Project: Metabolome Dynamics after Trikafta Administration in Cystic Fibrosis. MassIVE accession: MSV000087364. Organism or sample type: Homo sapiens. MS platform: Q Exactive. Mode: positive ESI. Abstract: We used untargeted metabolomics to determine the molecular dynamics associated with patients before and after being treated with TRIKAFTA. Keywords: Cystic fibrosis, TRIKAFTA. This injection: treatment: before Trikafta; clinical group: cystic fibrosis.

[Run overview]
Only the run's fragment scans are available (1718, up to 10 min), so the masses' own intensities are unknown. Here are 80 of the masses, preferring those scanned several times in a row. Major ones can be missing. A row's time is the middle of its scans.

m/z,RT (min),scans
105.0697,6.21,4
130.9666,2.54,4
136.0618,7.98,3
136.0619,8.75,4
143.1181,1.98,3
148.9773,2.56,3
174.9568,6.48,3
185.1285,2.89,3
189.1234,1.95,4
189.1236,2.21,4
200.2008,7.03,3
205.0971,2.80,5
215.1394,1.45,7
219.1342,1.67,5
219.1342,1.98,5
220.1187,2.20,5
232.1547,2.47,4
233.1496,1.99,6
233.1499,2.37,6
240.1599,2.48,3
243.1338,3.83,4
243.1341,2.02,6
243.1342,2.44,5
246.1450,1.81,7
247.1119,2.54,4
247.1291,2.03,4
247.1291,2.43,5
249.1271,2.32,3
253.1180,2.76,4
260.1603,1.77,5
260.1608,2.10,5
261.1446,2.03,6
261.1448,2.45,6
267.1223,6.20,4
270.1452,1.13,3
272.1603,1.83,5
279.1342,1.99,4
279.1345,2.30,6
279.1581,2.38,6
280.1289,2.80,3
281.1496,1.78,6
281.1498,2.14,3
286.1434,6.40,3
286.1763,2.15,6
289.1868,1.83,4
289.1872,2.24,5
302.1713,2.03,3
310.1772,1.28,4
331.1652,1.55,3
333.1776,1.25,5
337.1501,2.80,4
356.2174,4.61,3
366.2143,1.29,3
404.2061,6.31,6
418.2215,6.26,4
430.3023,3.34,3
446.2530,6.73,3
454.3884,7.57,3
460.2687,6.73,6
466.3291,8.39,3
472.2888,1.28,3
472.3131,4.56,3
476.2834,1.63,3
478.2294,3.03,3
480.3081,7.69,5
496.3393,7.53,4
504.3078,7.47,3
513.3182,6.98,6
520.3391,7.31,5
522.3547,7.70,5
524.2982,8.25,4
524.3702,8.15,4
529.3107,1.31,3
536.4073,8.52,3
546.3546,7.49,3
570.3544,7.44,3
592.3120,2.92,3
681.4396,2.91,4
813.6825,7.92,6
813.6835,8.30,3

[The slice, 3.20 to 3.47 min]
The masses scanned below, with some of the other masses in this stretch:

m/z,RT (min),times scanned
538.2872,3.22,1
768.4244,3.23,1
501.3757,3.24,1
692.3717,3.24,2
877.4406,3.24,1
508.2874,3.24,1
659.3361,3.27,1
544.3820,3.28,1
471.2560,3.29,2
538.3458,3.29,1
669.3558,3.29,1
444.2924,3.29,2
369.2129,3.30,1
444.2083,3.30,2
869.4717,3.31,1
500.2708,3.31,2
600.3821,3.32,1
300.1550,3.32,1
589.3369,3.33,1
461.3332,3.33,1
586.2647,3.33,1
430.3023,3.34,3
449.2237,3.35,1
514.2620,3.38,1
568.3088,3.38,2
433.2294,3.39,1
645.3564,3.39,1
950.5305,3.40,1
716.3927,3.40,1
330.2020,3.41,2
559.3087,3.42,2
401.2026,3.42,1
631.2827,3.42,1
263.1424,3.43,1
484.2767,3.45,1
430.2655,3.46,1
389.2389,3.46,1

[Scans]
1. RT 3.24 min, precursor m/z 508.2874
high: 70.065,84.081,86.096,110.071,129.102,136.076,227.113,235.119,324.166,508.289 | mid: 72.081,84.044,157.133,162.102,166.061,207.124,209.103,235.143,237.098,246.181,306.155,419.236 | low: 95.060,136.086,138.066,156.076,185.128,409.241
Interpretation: C23H38N7O6+; most likely C23H37N7O6 as [M+H]+. No structure assigned. Likely class: Polypeptides.
Assigned peaks:
- 70.065: C4H8N+
- 72.081: C4H10N+
- 84.044: C4H6NO+
- 84.081: C5H10N+
- 86.096: C5H12N+
- 95.060: C5H7N2+
- 110.071: C5H8N3+
- 129.102: C6H13N2O+
- 136.076: C8H10NO+
- 136.086: C7H10N3+
- 138.066: C6H8N3O+
- 157.133: C8H17N2O+
- 162.102: C9H12N3+
- 166.061: C7H8N3O2+
- 207.124: C10H15N4O+
- 209.103: C9H13N4O2+
- 227.113: C9H15N4O3+
- 235.119: C11H15N4O2+
- 237.098: C10H13N4O3+
- 246.181: C11H24N3O3+
- 306.155: C14H20N5O3+
- 324.166: C14H22N5O4+
- 508.289: C23H38N7O6+ (precursor)

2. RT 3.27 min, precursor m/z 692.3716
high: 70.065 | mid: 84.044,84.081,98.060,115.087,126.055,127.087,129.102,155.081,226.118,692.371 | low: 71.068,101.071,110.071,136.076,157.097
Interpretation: Best ion formula, uncertain: C31H50N9O9+. Likely class: Polypeptides. This scan alone may not settle the call.
Assigned peaks:
- 70.065: C4H8N+
- 84.044: C4H6NO+
- 84.081: C5H10N+
- 98.060: C5H8NO+
- 101.071: C4H9N2O+
- 115.087: C5H11N2O+
- 126.055: C6H8NO2+
- 127.087: C6H11N2O+
- 129.102: C6H13N2O+
- 155.081: C7H11N2O2+
- 157.097: C7H13N2O2+
- 226.118: C10H16N3O3+
- 692.371: C31H50N9O9+ (precursor)

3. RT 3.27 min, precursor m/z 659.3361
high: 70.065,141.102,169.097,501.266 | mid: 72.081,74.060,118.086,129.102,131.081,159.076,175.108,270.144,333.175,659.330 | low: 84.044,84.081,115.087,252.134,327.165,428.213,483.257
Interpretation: C27H47N8O11+; most likely C27H46N8O11 as [M+H]+. No structure assigned. Likely class: Polypeptides.
Assigned peaks:
- 70.065: C4H8N+
- 72.081: C4H10N+
- 74.060: C3H8NO+
- 115.087: C5H11N2O+
- 118.086: C5H12NO2+
- 129.102: C6H13N2O+
- 131.081: C5H11N2O2+
- 141.102: C7H13N2O+
- 159.076: C6H11N2O3+
- 169.097: C8H13N2O2+
- 175.108: C7H15N2O3+
- 333.175: C13H25N4O6+
- 659.330: C27H47N8O11+ (precursor)

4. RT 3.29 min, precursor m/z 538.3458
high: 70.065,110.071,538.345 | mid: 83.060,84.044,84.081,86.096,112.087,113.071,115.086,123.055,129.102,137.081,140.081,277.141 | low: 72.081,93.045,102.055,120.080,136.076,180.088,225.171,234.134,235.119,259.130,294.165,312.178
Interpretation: C24H44N9O5+; most likely C24H43N9O5 as [M+H]+. No structure assigned. Likely class: Polypeptides.
Assigned peaks:
- 70.065: C4H8N+
- 83.060: C4H7N2+
- 84.044: C4H6NO+
- 84.081: C5H10N+
- 86.096: C5H12N+
- 93.045: C5H5N2+
- 102.055: C4H8NO2+
- 110.071: C5H8N3+
- 112.087: C5H10N3+
- 113.071: C5H9N2O+
- 115.086: C5H11N2O+
- 123.055: C6H7N2O+
- 129.102: C6H13N2O+
- 136.076: C8H10NO+
- 140.081: C6H10N3O+
- 180.088: C7H10N5O+
- 225.171: C11H21N4O+
- 235.119: C11H15N4O2+
- 277.141: C12H17N6O2+
- 294.165: C12H20N7O2+
- 538.345: C24H44N9O5+ (precursor)

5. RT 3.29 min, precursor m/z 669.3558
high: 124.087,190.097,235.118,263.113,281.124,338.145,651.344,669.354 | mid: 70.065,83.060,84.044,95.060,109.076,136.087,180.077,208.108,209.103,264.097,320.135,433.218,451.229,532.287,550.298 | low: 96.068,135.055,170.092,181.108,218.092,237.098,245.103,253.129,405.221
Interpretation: C29H49N8O10+; most likely C29H48N8O10 as [M+H]+. No structure assigned. Likely class: Polypeptides.
Assigned peaks:
- 70.065: C4H8N+
- 83.060: C4H7N2+
- 84.044: C4H6NO+
- 95.060: C5H7N2+
- 109.076: C6H9N2+
- 124.087: C6H10N3+
- 136.087: C7H10N3+
- 180.077: C8H10N3O2+
- 181.108: C8H13N4O+
- 190.097: C10H12N3O+
- 208.108: C10H14N3O2+
- 218.092: C11H12N3O2+
- 264.097: C12H14N3O4+
- 550.298: C25H40N7O7+
- 651.344: C29H47N8O9+ (H2O lost)
- 669.354: C29H49N8O10+ (precursor)

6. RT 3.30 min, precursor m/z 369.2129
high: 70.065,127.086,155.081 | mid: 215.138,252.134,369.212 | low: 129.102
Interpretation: C17H29N4O5+; most likely C17H28N4O5 as [M+H]+. No structure assigned. Likely class: Polypeptides.
Assigned peaks:
- 70.065: C4H8N+
- 127.086: C6H11N2O+
- 155.081: C7H11N2O2+
- 215.138: C10H19N2O3+
- 252.134: C12H18N3O3+
- 369.212: C17H29N4O5+ (precursor)
Candidates for C17H28N4O5 [M+H]+, with the chance of each:
- CC(C)C(NC(=O)C1CCCN1C(=O)C1CCCN1C(=O)CN)C(=O)O (in silico) (0.22)
- other (0.78)

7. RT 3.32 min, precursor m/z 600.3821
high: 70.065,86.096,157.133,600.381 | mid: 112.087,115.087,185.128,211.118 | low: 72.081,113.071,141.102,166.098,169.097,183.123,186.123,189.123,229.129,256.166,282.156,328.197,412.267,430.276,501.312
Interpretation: C26H50N9O7+; most likely C26H49N9O7 as [M+H]+. No structure assigned. Likely class: Polypeptides.
Assigned peaks:
- 70.065: C4H8N+
- 86.096: C5H12N+
- 112.087: C5H10N3+
- 113.071: C5H9N2O+
- 115.087: C5H11N2O+
- 141.102: C7H13N2O+
- 157.133: C8H17N2O+
- 166.098: C8H12N3O+
- 183.123: C8H15N4O+
- 185.128: C9H17N2O2+
- 186.123: C8H16N3O2+
- 229.129: C9H17N4O3+
- 501.312: C21H41N8O6+ (C5H9NO lost)
- 600.381: C26H50N9O7+ (precursor)

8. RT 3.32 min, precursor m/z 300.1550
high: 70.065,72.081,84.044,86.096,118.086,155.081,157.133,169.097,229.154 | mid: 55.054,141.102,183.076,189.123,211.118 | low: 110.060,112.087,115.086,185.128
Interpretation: Ion formula C13H22N3O5+; adduct and structure open.
Assigned peaks:
- 55.054: C4H7+
- 70.065: C4H8N+
- 72.081: C4H10N+
- 84.044: C4H6NO+
- 86.096: C5H12N+
- 118.086: C5H12NO2+
- 141.102: C7H13N2O+
- 155.081: C7H11N2O2+
- 157.133: C8H17N2O+
- 169.097: C8H13N2O2+
- 183.076: C8H11N2O3+
- 185.128: C9H17N2O2+
- 189.123: C8H17N2O3+
- 229.154: C11H21N2O3+ (C2HNO2 lost)

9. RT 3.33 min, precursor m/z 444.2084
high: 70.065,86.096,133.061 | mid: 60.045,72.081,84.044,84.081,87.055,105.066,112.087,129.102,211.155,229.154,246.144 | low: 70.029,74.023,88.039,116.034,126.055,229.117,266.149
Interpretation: C18H30N5O8+; most likely C18H29N5O8 as [M+H]+. No structure assigned.
Assigned peaks:
- 60.045: C2H6NO+
- 70.065: C4H8N+
- 72.081: C4H10N+
- 74.023: C2H4NO2+
- 84.044: C4H6NO+
- 84.081: C5H10N+
- 86.096: C5H12N+
- 87.055: C3H7N2O+
- 105.066: C3H9N2O2+
- 112.087: C5H10N3+
- 116.034: C4H6NO3+
- 129.102: C6H13N2O+
- 133.061: C4H9N2O3+
- 211.155: C10H19N4O+
- 229.154: C11H21N2O3+
- 246.144: C10H20N3O4+
- 266.149: C13H20N3O3+
Candidates for C18H29N5O8 [M+H]+, with the chance of each:
- CC(C)CC(NC(=O)C(CO)NC(=O)C1CCC(=O)N1)C(=O)NC(CC(N)=O)C(=O)O (in silico) (0.16)
- other (0.84)

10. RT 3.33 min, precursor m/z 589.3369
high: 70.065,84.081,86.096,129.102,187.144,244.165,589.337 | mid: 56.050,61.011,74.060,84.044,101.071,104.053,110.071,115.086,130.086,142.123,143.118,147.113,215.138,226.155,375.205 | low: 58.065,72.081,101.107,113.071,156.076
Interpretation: C26H49N6O7S+; most likely C26H48N6O7S as [M+H]+. No structure assigned. Likely class: Polypeptides.
Assigned peaks:
- 56.050: C3H6N+
- 61.011: C2H5S+
- 70.065: C4H8N+
- 72.081: C4H10N+
- 74.060: C3H8NO+
- 84.044: C4H6NO+
- 84.081: C5H10N+
- 86.096: C5H12N+
- 101.071: C4H9N2O+
- 104.053: C4H10NS+
- 110.071: C5H8N3+
- 115.086: C5H11N2O+
- 129.102: C6H13N2O+
- 130.086: C6H12NO2+
- 142.123: C8H16NO+
- 143.118: C7H15N2O+
- 147.113: C6H15N2O2+
- 187.144: C9H19N2O2+
- 215.138: C10H19N2O3+
- 226.155: C11H20N3O2+
- 244.165: C11H22N3O3+
- 375.205: C16H31N4O4S+
- 589.337: C26H49N6O7S+ (precursor)

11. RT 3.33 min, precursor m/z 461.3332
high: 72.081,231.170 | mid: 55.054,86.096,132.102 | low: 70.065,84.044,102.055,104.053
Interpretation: Ion formula C22H45N4O6+; adduct and structure open. Likely class: Carboxylic acids and derivatives.
Assigned peaks:
- 55.054: C4H7+
- 70.065: C4H8N+
- 72.081: C4H10N+
- 86.096: C5H12N+
- 132.102: C6H14NO2+
- 231.170: C11H23N2O3+
Candidates for C11H22N2O3 [2M+H]+, with the chance of each:
- ValylIsoleucine, CCC(C)C(NC(=O)C(N)C(C)C)C(=O)O (0.19)
- Valylleucine, CC(C)CC(NC(=O)C(N)C(C)C)C(=O)O (0.12)
- other (0.69)

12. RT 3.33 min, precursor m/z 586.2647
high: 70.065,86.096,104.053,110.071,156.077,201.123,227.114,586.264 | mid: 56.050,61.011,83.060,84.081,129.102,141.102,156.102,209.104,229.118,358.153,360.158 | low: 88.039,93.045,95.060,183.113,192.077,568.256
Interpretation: Low-mass fragments fit 156.102 C8H14NO2+, 141.102 C7H13N2O+, 86.096 C5H12N+, 84.081 C5H10N+, 83.060 C4H7N2+, 70.065 C4H8N+, 56.050 C3H6N+. Formula: undetermined. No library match.

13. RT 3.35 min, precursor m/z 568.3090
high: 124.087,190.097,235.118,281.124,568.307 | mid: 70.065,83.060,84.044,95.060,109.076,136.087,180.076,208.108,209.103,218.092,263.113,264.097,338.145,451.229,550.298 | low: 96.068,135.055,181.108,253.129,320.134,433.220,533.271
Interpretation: C25H42N7O8+; most likely C25H41N7O8 as [M+H]+. No structure assigned. Likely class: Polypeptides.
Assigned peaks:
- 70.065: C4H8N+
- 83.060: C4H7N2+
- 84.044: C4H6NO+
- 95.060: C5H7N2+
- 109.076: C6H9N2+
- 124.087: C6H10N3+
- 136.087: C7H10N3+
- 180.076: C8H10N3O2+
- 190.097: C10H12N3O+
- 208.108: C10H14N3O2+
- 209.103: C9H13N4O2+
- 218.092: C11H12N3O2+
- 264.097: C12H14N3O4+
- 338.145: C14H20N5O5+
- 451.229: C20H31N6O6+
- 533.271: C25H37N6O7+ (H2O + NH3 lost)
- 550.298: C25H40N7O7+ (H2O lost)
- 568.307: C25H42N7O8+ (precursor)

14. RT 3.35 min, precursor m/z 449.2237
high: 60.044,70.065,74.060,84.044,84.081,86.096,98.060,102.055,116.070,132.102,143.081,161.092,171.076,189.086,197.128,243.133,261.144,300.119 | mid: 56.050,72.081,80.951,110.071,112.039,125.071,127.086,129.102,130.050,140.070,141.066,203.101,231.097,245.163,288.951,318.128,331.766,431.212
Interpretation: C18H33N4O9+; most likely C18H32N4O9 as [M+H]+. No structure assigned.
Assigned peaks:
- 56.050: C3H6N+
- 60.044: C2H6NO+
- 70.065: C4H8N+
- 72.081: C4H10N+
- 74.060: C3H8NO+
- 84.044: C4H6NO+
- 84.081: C5H10N+
- 86.096: C5H12N+
- 98.060: C5H8NO+
- 102.055: C4H8NO2+
- 110.071: C5H8N3+
- 112.039: C5H6NO2+
- 116.070: C5H10NO2+
- 125.071: C6H9N2O+
- 127.086: C6H11N2O+
- 129.102: C6H13N2O+
- 130.050: C5H8NO3+
- 132.102: C6H14NO2+
- 140.070: C7H10NO2+
- 141.066: C6H9N2O2+
- 143.081: C6H11N2O2+
- 161.092: C6H13N2O3+
- 171.076: C7H11N2O3+
- 189.086: C7H13N2O4+
- 197.128: C10H17N2O2+
- 203.101: C8H15N2O4+
- 231.097: C9H15N2O5+
- 243.133: C11H19N2O4+
- 245.163: C15H21N2O+
- 261.144: C11H21N2O5+
- 300.119: C12H18N3O6+
- 318.128: C12H20N3O7+
- 431.212: C18H31N4O8+ (H2O lost)
Candidates for C18H32N4O9 [M+H]+, with the chance of each:
- CC(C)CC(NC(=O)C(CCC(=O)O)NC(=O)C(NC(=O)C(N)CO)C(C)O)C(=O)O (in silico) (0.12)
- CCC(C)C(NC(=O)C(CCC(=O)O)NC(=O)C(NC(=O)C(N)CO)C(C)O)C(=O)O (in silico) (0.03)
- other (0.85)

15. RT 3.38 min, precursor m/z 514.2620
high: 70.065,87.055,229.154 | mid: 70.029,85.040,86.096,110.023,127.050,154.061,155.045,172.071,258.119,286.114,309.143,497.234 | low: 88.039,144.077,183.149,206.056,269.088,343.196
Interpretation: C21H36N7O8+; most likely C21H35N7O8 as [M+H]+. No structure assigned.
Assigned peaks:
- 70.029: C3H4NO+
- 70.065: C4H8N+
- 85.040: C3H5N2O+
- 86.096: C5H12N+
- 87.055: C3H7N2O+
- 110.023: C5H4NO2+
- 127.050: C5H7N2O2+
- 144.077: C5H10N3O2+
- 154.061: C6H8N3O2+
- 155.045: C6H7N2O3+
- 172.071: C6H10N3O3+
- 206.056: C9H8N3O3+
- 229.154: C11H21N2O3+
- 286.114: C10H16N5O5+
- 309.143: C15H21N2O5+
- 497.234: C21H33N6O8+ (NH3 lost)

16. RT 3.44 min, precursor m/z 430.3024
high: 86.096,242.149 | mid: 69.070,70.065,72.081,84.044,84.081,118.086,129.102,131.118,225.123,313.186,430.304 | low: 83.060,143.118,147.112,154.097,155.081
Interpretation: C20H40N5O5+; most likely C20H39N5O5 as [M+H]+. No structure assigned. This scan alone may not settle the call.
Assigned peaks:
- 69.070: C5H9+
- 70.065: C4H8N+
- 72.081: C4H10N+
- 83.060: C4H7N2+
- 84.044: C4H6NO+
- 84.081: C5H10N+
- 86.096: C5H12N+
- 118.086: C5H12NO2+
- 129.102: C6H13N2O+
- 131.118: C6H15N2O+
- 143.118: C7H15N2O+
- 225.123: C11H17N2O3+
- 242.149: C11H20N3O3+
- 313.186: C14H25N4O4+
- 430.304: C20H40N5O5+ (precursor)

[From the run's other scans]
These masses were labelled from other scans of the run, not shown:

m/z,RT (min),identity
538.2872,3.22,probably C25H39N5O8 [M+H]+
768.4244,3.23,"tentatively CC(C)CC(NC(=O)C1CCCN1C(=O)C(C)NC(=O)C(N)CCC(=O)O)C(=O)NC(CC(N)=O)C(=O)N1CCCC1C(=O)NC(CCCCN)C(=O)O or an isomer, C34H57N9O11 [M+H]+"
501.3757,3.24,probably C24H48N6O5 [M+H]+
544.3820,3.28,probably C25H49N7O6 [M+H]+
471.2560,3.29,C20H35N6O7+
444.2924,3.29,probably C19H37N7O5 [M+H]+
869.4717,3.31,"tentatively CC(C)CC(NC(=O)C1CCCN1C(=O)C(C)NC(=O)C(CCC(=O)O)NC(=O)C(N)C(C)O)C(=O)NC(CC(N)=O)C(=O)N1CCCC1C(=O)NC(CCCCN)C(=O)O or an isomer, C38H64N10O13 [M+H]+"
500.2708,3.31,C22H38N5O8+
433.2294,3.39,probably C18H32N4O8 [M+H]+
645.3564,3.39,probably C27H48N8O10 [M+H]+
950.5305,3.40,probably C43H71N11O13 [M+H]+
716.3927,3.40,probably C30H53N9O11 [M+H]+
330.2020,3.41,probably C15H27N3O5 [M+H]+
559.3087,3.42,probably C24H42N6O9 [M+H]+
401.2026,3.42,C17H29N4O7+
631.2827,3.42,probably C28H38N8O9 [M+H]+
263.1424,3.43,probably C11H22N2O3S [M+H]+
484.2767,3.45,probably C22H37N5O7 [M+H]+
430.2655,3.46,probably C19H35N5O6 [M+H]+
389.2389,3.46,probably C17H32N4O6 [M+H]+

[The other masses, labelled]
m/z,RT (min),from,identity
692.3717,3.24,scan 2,tentatively C31H50N9O9+
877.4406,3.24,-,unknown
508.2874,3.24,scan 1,probably C23H37N7O6 [M+H]+
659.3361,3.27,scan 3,probably C27H46N8O11 [M+H]+
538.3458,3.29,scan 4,probably C24H43N9O5 [M+H]+
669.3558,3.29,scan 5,probably C29H48N8O10 [M+H]+
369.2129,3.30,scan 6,probably C17H28N4O5 [M+H]+
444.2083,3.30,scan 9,probably C18H29N5O8 [M+H]+
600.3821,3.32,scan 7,probably C26H49N9O7 [M+H]+
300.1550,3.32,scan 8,C13H22N3O5+
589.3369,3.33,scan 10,probably C26H48N6O7S [M+H]+
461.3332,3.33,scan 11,C22H45N4O6+
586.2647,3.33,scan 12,unknown
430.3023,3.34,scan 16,probably C20H39N5O5 [M+H]+
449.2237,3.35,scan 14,probably C18H32N4O9 [M+H]+
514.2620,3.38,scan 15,probably C21H35N7O8 [M+H]+
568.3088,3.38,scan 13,probably C25H41N7O8 [M+H]+